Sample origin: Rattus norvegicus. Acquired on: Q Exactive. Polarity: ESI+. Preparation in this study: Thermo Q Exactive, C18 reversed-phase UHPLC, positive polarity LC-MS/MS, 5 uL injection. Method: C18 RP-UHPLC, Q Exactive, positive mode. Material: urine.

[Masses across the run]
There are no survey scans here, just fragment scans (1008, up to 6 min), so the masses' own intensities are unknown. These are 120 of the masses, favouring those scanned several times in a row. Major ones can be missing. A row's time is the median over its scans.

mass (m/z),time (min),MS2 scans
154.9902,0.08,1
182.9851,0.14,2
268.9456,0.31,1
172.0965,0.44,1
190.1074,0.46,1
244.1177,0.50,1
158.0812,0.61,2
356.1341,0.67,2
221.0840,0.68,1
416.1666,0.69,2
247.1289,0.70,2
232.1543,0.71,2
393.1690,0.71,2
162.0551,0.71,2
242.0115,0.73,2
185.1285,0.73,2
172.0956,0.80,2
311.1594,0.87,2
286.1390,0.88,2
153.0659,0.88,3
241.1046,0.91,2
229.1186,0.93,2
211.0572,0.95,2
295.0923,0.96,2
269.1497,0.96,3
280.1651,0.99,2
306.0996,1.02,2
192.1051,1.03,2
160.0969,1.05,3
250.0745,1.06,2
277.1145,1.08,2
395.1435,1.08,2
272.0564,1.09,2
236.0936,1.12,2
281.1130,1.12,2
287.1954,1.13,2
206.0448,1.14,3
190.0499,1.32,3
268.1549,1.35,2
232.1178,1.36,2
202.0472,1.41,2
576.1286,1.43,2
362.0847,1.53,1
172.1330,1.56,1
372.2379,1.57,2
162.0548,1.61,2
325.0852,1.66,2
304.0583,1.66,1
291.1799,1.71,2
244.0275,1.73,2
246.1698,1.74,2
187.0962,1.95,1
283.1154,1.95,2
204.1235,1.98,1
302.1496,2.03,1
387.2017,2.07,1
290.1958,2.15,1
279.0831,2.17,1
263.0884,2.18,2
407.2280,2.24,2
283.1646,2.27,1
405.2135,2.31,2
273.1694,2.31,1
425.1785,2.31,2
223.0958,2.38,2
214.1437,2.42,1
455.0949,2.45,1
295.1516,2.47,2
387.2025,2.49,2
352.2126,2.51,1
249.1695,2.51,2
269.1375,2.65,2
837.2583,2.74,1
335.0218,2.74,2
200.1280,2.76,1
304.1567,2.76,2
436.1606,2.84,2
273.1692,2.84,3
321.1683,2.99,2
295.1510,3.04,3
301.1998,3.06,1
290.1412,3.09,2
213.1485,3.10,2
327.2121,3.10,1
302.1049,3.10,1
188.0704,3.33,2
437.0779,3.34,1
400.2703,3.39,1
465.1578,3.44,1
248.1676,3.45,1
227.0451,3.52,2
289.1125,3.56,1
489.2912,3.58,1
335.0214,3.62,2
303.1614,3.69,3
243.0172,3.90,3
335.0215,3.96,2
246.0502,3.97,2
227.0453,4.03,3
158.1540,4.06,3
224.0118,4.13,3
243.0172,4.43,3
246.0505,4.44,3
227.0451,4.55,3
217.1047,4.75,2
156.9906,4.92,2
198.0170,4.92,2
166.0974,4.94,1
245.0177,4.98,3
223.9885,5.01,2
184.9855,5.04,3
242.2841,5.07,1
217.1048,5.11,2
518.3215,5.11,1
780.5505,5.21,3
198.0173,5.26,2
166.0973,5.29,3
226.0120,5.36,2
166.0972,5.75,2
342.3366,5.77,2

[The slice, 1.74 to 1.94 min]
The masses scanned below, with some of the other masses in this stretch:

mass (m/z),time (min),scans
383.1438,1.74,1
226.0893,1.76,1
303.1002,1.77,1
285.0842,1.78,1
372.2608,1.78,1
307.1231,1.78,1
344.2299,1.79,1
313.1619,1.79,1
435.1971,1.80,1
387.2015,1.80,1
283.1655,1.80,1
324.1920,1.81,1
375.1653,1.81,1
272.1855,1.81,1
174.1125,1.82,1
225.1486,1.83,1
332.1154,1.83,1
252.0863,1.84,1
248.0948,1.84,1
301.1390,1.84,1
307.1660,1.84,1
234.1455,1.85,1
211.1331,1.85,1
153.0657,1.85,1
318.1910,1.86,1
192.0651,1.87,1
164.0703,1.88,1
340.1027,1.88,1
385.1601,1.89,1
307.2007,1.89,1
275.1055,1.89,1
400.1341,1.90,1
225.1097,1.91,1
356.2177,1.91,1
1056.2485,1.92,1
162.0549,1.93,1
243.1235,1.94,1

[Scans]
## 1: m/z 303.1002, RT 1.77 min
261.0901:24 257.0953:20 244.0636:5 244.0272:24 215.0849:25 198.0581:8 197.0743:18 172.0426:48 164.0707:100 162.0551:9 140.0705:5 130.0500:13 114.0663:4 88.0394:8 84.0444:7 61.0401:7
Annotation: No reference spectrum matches. Formula candidates: C12H19N2O5S+ 0.60. The first would be C12H18N2O5S as [M+H]+. If C12H19N2O5S+: fragment formulas: 261.0901 C10H17N2O4S+, 257.0953 C11H17N2O3S+, 244.0636 C10H14NO4S+, 244.0272 C9H10NO5S+, 215.0849 C9H15N2O2S+, 198.0581 C9H12NO2S+, 197.0743 C9H13N2OS+, 172.0426 C7H10NO2S+, 164.0707 C9H10NO2+, 162.0551 C9H8NO2+, 140.0705 C7H10NO2+, 130.0500 C5H8NO3+, 88.0394 C3H6NO2+, 84.0444 C4H6NO+. Neutral losses: C2H2O to 261.0901, CH2O2 to 257.0953, C3H9N to 244.0272.

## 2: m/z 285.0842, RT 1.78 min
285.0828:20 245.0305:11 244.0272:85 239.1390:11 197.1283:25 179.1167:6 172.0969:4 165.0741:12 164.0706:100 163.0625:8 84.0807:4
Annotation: Tentative composition C13H14N2NaO4+. This ion alone may not settle the call. Much of the strong signal is not assigned to this ion.

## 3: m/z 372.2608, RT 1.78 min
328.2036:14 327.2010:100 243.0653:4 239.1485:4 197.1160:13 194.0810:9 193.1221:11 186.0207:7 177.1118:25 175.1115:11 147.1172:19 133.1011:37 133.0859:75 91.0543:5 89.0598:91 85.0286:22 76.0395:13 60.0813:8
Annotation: C16H38NO8+; most likely C16H34O8 as [M+NH4]+. No structure assigned. Class: Organooxygen compounds.
Fragment ions: 327.2010 = C14H31O8+ loss of C2H7N; 239.1485 = C10H23O6+; 193.1221 = C12H17O2+; 177.1118 = C8H17O4+; 175.1115 = C12H15O+; 147.1172 = C11H15+; 133.1011 = C10H13+; 133.0859 = C6H13O3+; 91.0543 = C7H7+; 89.0598 = C4H9O2+; 85.0286 = C4H5O2+

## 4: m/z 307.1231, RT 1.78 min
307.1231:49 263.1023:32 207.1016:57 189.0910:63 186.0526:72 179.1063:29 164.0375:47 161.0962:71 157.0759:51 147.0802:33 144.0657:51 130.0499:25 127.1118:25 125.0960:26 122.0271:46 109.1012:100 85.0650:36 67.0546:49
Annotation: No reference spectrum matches. No confident formula. Small ions: 157.0759 C10H9N2+, 144.0657 C6H10NO3+, 130.0499 C5H8NO3+, 85.0650 C5H9O+, 67.0546 C5H7+.

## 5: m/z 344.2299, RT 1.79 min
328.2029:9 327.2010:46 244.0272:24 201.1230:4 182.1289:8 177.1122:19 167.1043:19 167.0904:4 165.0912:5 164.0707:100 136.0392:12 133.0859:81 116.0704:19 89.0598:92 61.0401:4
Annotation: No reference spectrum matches. No confident formula. Small ions: 133.0859 C6H13O3+, 116.0704 C5H10NO2+, 89.0598 C4H9O2+.

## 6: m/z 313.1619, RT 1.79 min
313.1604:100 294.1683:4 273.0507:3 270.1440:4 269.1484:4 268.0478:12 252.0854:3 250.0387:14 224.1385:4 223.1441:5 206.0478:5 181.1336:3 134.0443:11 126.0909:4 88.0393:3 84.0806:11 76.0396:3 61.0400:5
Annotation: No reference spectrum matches. No confident formula. Small ions: 88.0393 C3H6NO2+, 84.0806 C5H10N+, 76.0396 C2H6NO2+.

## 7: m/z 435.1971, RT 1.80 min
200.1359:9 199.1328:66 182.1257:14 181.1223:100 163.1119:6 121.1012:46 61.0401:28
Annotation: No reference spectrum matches. Formula candidates: C18H31N2O10+ 0.66. If C18H31N2O10+: peaks explained: 199.1328 C11H19O3+, 181.1223 C11H17O2+, 163.1119 C11H15O+, 121.1012 C9H13+.

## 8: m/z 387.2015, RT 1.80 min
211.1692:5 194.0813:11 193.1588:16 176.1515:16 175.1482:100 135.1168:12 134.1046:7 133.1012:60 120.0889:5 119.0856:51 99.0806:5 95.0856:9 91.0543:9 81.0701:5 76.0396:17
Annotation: C19H31O8+; most likely C19H30O8 as [M+H]+. No structure assigned.
Fragment ions: 211.1692 = C13H23O2+; 193.1588 = C13H21O+; 175.1482 = C13H19+; 135.1168 = C10H15+; 133.1012 = C10H13+; 119.0856 = C9H11+; 99.0806 = C6H11O+; 95.0856 = C7H11+; 91.0543 = C7H7+; 81.0701 = C6H9+

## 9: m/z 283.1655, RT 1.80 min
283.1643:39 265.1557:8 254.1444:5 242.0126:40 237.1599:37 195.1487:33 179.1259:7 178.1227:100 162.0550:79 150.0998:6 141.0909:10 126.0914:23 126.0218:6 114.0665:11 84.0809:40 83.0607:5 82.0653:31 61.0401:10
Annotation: Tentative composition C14H23N2O4+.
Fragment ions: 283.1643 = C14H23N2O4+ precursor; 265.1557 = C14H21N2O3+ loss of H2O; 237.1599 = C13H21N2O2+ loss of CH2O2; 195.1487 = C11H19N2O+ loss of C3H4O3; 178.1227 = C11H16NO+; 141.0909 = C8H13O2+; 126.0914 = C7H12NO+; 84.0809 = C5H10N+; 83.0607 = C4H7N2+; 82.0653 = C5H8N+

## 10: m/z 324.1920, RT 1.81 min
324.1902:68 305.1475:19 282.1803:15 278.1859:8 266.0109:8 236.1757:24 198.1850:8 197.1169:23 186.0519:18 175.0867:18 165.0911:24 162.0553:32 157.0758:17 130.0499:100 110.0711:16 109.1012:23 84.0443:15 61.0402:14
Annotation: Tentative composition C16H26N3O4+.
Fragment ions: 324.1902 = C16H26N3O4+ precursor; 282.1803 = C14H24N3O3+ loss of C2H2O; 278.1859 = C15H24N3O2+ loss of CH2O2; 236.1757 = C13H22N3O+ loss of C3H4O3; 198.1850 = C12H24NO+; 197.1169 = C11H17O3+; 186.0519 = C6H8N3O4+; 175.0867 = C10H11N2O+; 165.0911 = C10H13O2+; 162.0553 = C9H8NO2+; 157.0758 = C10H9N2+; 130.0499 = C5H8NO3+; 110.0711 = C5H8N3+; 109.1012 = C8H13+; 84.0443 = C4H6NO+

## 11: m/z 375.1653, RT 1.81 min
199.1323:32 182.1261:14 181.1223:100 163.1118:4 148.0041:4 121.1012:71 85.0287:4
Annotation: C17H27O9+; most likely C17H26O9 as [M+H]+. No structure assigned.
Fragment ions: 199.1323 = C11H19O3+; 181.1223 = C11H17O2+; 163.1118 = C11H15O+; 121.1012 = C9H13+; 85.0287 = C4H5O2+

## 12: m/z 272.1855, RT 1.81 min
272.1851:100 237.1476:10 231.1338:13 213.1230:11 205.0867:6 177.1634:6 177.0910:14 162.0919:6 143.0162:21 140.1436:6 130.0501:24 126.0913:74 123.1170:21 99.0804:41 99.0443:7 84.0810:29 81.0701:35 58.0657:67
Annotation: C14H26NO4+; most likely C14H25NO4 as [M+H]+. No structure assigned. Class: Fatty Acyls. This scan alone may not settle the call.
Candidates for C14H25NO4 [M+H]+, with the chance of each: COC(=O)CCC(=O)OC1CC(C)(C)NC(C)(C)C1: 20%; CC1(C)CC(OC(=O)CCCC(=O)O)CC(C)(C)N1: 18%; CC(CC(=O)OC1CC(C)(C)NC(C)(C)C1)C(=O)O: 4%; none of these: 58%
Fragment ions: 272.1851 = C14H26NO4+ precursor; 237.1476 = C14H21O3+ loss of H2O + NH3; 177.1634 = C13H21+ loss of CH5NO4; 177.0910 = C11H13O2+; 140.1436 = C9H18N+; 130.0501 = C5H8NO3+; 126.0913 = C7H12NO+; 123.1170 = C9H15+; 99.0804 = C6H11O+; 99.0443 = C5H7O2+; 84.0810 = C5H10N+; 81.0701 = C6H9+; 58.0657 = C3H8N+

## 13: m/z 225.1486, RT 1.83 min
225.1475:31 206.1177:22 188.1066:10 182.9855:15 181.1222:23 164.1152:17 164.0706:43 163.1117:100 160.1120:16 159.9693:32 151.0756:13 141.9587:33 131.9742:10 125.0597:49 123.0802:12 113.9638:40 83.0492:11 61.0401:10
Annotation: C13H21O3+; most likely C13H20O3 as [M+H]+. No structure assigned.

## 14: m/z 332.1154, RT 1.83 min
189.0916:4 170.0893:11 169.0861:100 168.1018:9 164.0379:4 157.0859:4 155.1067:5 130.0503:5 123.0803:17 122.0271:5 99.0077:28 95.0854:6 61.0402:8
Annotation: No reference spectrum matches. Formula candidates: C14H22NO6S+ 0.12. Small ions: 123.0803 C8H11O+, 99.0077 C4H3O3+, 95.0854 C7H11+.

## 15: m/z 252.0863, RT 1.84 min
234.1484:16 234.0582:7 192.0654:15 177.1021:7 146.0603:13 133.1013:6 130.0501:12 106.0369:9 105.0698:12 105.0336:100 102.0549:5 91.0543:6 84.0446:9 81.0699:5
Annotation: [M+H]+ of C12H13NO5, probably 2-(phenylcarbonylamino)pentanedioic acid, O=C(O)CCC(NC(=O)c1ccccc1)C(=O)O. Class: Carboxylic acids and derivatives.
Candidates for C12H13NO5 [M+H]+, with the chance of each: 2-(phenylcarbonylamino)pentanedioic acid, O=C(O)CCC(NC(=O)c1ccccc1)C(=O)O: 74%; none of these: 26%
Fragment ions: 192.0654 = C10H10NO3+ from *CC(NC(=O)c1ccccc1)C(=O)O; 146.0603 = C9H8NO+; 133.1013 = C10H13+; 130.0501 = C5H8NO3+; 105.0698 = C8H9+; 105.0336 = C7H5O+ benzoyl; 102.0549 = C4H8NO2+; 91.0543 = C7H7+; 84.0446 = C4H6NO+; 81.0699 = C6H9+

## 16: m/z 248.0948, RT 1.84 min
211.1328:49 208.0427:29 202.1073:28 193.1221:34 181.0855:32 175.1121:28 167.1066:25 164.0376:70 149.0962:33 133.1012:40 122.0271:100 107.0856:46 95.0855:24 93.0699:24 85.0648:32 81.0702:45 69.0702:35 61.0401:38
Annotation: C10H18NO4S+; most likely C10H17NO4S as [M+H]+. No structure assigned. Class: Carboxylic acids and derivatives.
Fragment ions: 202.1073 = C9H16NO4+ loss of CH2S; 181.0855 = C10H13O3+; 167.1066 = C10H15O2+ loss of H3NO2S; 164.0376 = C5H10NO3S+ loss of C5H8O; 149.0962 = C10H13O+; 133.1012 = C10H13+; 122.0271 = C3H8NO2S+; 107.0856 = C8H11+; 95.0855 = C7H11+; 93.0699 = C7H9+; 85.0648 = C5H9O+; 81.0702 = C6H9+; 69.0702 = C5H9+

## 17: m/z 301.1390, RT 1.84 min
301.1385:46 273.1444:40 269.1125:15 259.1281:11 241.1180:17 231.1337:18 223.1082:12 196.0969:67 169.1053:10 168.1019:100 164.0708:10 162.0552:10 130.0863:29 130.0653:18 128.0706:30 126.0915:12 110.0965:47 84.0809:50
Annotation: Ion formula C13H21N2O6+; adduct and structure open. Class: Carboxylic acids and derivatives.
Fragment ions: 301.1385 = C13H21N2O6+ precursor; 273.1444 = C12H21N2O5+ loss of CO; 269.1125 = C12H17N2O5+ loss of CH4O; 259.1281 = C11H19N2O5+ loss of C2H2O; 241.1180 = C11H17N2O4+ loss of C2H4O2; 231.1337 = C10H19N2O4+ loss of C3H2O2; 223.1082 = C11H15N2O3+ loss of C2H6O3; 196.0969 = C10H14NO3+; 168.1019 = C9H14NO2+; 164.0708 = C9H10NO2+; 162.0552 = C9H8NO2+; 130.0863 = C6H12NO2+; 130.0653 = C9H8N+; 128.0706 = C6H10NO2+; 126.0915 = C7H12NO+; 110.0965 = C7H12N+; 84.0809 = C5H10N+

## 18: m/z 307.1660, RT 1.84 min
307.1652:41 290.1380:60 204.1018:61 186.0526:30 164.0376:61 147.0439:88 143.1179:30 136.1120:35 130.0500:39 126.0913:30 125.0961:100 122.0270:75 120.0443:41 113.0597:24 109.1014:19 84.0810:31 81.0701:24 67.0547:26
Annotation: Tentative composition C16H23N2O4+.
Fragment ions: 307.1652 = C16H23N2O4+ precursor; 290.1380 = C16H20NO4+ loss of NH3; 204.1018 = C12H14NO2+; 147.0439 = C9H7O2+; 143.1179 = C7H15N2O+; 136.1120 = C9H14N+; 130.0500 = C5H8NO3+; 126.0913 = C7H12NO+; 125.0961 = C8H13O+; 120.0443 = C7H6NO+; 113.0597 = C6H9O2+; 109.1014 = C8H13+; 84.0810 = C5H10N+; 81.0701 = C6H9+; 67.0547 = C5H7+

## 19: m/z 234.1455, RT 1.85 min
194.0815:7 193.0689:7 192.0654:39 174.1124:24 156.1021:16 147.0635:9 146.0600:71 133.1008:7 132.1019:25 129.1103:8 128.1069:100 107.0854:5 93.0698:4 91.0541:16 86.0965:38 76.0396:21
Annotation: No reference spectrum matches. No confident formula. Small ions: 174.1124 C8H16NO3+, 156.1021 C8H14NO2+, 132.1019 C6H14NO2+, 128.1069 C7H14NO+, 86.0965 C5H12N+, 76.0396 C2H6NO2+.

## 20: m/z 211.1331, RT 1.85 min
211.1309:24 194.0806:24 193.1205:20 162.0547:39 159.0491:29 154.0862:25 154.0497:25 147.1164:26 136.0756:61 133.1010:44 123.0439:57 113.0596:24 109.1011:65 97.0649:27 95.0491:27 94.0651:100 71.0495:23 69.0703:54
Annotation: Ion formula C12H19O3+; adduct and structure open.
Candidates for C12H18O3 [M+H]+, with the chance of each: Jasmonic acid, CCC=CCC1C(=O)CCC1CC(=O)O: 20%; none of these: 80%
Fragment ions: 211.1309 = C12H19O3+ precursor; 147.1164 = C11H15+ loss of CH2O2 + H2O; 133.1010 = C10H13+ loss of C2H6O3; 123.0439 = C7H7O2+ loss of C5H12O; 113.0596 = C6H9O2+ loss of C6H10O; 109.1011 = C8H13+; 97.0649 = C6H9O+; 95.0491 = C6H7O+; 71.0495 = C4H7O+; 69.0703 = C5H9+

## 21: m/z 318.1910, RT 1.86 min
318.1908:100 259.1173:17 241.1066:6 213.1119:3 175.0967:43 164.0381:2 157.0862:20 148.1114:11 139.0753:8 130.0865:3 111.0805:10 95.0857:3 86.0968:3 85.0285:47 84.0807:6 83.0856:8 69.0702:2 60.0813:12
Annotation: Fragments are those of a acylcarnitine. Mass fits CAR 8:1;O2, C15H27NO6, as [M+H]+. The places of the oxygens and of any double bond are not determined.
Fragment ions: 318.1908 = C15H28NO6+ precursor; 259.1173 = C12H19O6+ loss of C3H9N; 241.1066 = C12H17O5+; 213.1119 = C11H17O4+; 175.0967 = C8H15O4+; 157.0862 = C8H13O3+; 148.1114 = C10H14N+; 139.0753 = C8H11O2+; 130.0865 = C6H12NO2+; 111.0805 = C7H11O+; 95.0857 = C7H11+; 86.0968 = C5H12N+; 85.0285 = C4H5O2+; 84.0807 = C5H10N+; 83.0856 = C6H11+; 69.0702 = C5H9+; 60.0813 = C3H10N+

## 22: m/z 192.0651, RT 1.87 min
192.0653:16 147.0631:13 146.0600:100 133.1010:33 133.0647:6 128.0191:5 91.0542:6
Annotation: C10H10NO3+; most likely C10H9NO3 as [M+H]+. No structure assigned.
Candidates for C10H9NO3 [M+H]+, with the chance of each: 5-hydroxyindole-3-acetic acid, O=C(O)Cc1c[nH]c2ccc(O)cc12: 43%; (2-oxo-2,3-dihydro-1H-indol-3-yl)acetic acid, O=C(O)CC1C(O)=Nc2ccccc21: 12%; none of these: 45%
Fragment ions: 192.0653 = C10H10NO3+ precursor; 146.0600 = C9H8NO+ loss of CH2O2; 133.0647 = C9H9O+ loss of CHNO2; 91.0542 = C7H7+

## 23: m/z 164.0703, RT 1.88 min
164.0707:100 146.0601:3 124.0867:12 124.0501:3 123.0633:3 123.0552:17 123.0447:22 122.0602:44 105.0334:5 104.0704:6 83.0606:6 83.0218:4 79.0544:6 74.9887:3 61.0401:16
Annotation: Ion formula C9H10NO2+; adduct and structure open. This scan alone may not settle the call.
Fragment ions: 164.0707 = C9H10NO2+ precursor; 146.0601 = C9H8NO+ loss of H2O; 123.0447 = C7H7O2+ loss of C2H3N; 122.0602 = C7H8NO+ loss of C2H2O; 105.0334 = C7H5O+ loss of C2H5NO; 79.0544 = C6H7+ loss of C3H3NO2

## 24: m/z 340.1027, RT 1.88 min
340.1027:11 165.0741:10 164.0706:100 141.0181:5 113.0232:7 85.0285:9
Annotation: Ion formula C15H18NO8+; adduct and structure open. Class: Organooxygen compounds.
Fragment ions: 340.1027 = C15H18NO8+ precursor; 164.0706 = C9H10NO2+; 141.0181 = C6H5O4+; 113.0232 = C5H5O3+; 85.0285 = C4H5O2+

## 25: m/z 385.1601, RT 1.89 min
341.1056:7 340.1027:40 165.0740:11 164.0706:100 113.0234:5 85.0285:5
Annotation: Tentative composition C17H25N2O8+.
Fragment ions: 340.1027 = C15H18NO8+ loss of C2H7N; 164.0706 = C9H10NO2+; 113.0234 = C5H5O3+; 85.0285 = C4H5O2+

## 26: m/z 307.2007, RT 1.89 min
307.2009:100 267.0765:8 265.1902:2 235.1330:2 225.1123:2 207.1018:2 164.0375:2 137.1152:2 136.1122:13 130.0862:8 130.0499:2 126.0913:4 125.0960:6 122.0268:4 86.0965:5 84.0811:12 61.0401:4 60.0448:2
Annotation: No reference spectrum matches. No confident formula. Neutral losses: C2H2O to 265.1902. Small ions: 136.1122 C9H14N+, 130.0862 C6H12NO2+, 130.0499 C5H8NO3+, 126.0913 C7H12NO+, 125.0960 C8H13O+, 86.0965 C5H12N+, 84.0811 C5H10N+, 60.0448 C2H6NO+.

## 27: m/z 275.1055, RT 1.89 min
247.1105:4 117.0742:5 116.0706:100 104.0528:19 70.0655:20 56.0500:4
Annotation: C11H19N2O4S+; most likely C11H18N2O4S as [M+H]+. No structure assigned. Class: Carboxylic acids and derivatives.
Candidates for C11H18N2O4S [M+H]+, with the chance of each: CSCCC(NC=O)C(=O)N1CCCC1C(=O)O (in silico): 23%; none of these: 77%
Fragment ions: 247.1105 = C10H19N2O3S+ loss of CO; 116.0706 = C5H10NO2+; 104.0528 = C4H10NS+; 70.0655 = C4H8N+; 56.0500 = C3H6N+

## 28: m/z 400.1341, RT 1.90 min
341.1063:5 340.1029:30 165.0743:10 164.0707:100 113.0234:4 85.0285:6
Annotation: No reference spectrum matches. Formula candidates: C16H22N3O9+ 0.34. Small ions: 85.0285 C4H5O2+.

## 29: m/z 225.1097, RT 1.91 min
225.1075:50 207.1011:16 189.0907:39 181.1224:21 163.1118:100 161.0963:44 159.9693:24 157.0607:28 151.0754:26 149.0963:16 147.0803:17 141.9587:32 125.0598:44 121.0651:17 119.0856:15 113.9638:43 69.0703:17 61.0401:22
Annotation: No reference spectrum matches. No confident formula. Small ions: 157.0607 C6H9N2O3+, 69.0703 C5H9+.

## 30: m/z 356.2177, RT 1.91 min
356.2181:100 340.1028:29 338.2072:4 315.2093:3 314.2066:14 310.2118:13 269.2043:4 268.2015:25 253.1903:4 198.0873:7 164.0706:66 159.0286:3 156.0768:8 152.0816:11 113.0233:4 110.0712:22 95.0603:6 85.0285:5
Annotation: C17H30N3O5+; most likely C17H29N3O5 as [M+H]+. No structure assigned. Class: Carboxylic acids and derivatives.
Candidates for C17H29N3O5 [M+H]+, with the chance of each: N(alpha)-acetyl-N(tele)-(1,4-dihydroxynonan-3-yl)-histidine, CCCCCC(O)C(CCO)n1cnc(CC(NC(C)=O)C(=O)O)c1: 36%; none of these: 64%
Fragment ions: 356.2181 = C17H30N3O5+ precursor; 338.2072 = C17H28N3O4+ loss of H2O; 314.2066 = C15H28N3O4+ loss of C2H2O; 310.2118 = C16H28N3O3+ loss of CH2O2; 268.2015 = C14H26N3O2+ loss of C3H4O3; 253.1903 = C14H25N2O2+; 198.0873 = C8H12N3O3+; 164.0706 = C9H10NO2+; 159.0286 = C6H7O5+; 156.0768 = C6H10N3O2+; 152.0816 = C7H10N3O+; 113.0233 = C5H5O3+; 110.0712 = C5H8N3+; 95.0603 = C5H7N2+; 85.0285 = C4H5O2+

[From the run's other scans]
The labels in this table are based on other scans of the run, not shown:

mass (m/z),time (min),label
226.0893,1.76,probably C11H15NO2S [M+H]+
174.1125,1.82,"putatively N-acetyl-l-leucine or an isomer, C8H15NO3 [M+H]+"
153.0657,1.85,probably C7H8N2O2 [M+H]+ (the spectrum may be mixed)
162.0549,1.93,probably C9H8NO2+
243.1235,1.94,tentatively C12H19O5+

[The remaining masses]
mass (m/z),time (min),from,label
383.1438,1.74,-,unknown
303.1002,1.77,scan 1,unknown
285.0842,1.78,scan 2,tentatively C13H14N2NaO4+ (the spectrum may be mixed)
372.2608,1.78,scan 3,probably C16H34O8 [M+NH4]+
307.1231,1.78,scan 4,unknown
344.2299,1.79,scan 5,unknown
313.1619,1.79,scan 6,unknown
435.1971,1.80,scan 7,unknown
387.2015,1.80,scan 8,probably C19H30O8 [M+H]+
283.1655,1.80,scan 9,tentatively C14H23N2O4+
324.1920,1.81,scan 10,tentatively C16H26N3O4+
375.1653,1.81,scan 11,probably C17H26O9 [M+H]+
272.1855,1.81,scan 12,probably C14H25NO4 [M+H]+
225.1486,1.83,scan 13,probably C13H20O3 [M+H]+
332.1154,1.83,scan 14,unknown
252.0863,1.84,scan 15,"likely 2-(phenylcarbonylamino)pentanedioic acid, C12H13NO5 [M+H]+"
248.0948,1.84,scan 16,probably C10H17NO4S [M+H]+
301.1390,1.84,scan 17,C13H21N2O6+
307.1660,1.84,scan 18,tentatively C16H23N2O4+
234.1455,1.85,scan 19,unknown
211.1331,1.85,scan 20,C12H19O3+
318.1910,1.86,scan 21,"CAR 8:1;O2, C15H27NO6 [M+H]+"
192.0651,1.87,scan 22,probably C10H9NO3 [M+H]+
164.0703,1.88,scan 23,probably C9H10NO2+
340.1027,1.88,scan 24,C15H18NO8+
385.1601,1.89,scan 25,tentatively C17H25N2O8+
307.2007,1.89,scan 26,unknown
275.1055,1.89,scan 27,probably C11H18N2O4S [M+H]+
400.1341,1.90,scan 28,unknown
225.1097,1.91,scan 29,unknown
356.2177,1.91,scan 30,probably C17H29N3O5 [M+H]+
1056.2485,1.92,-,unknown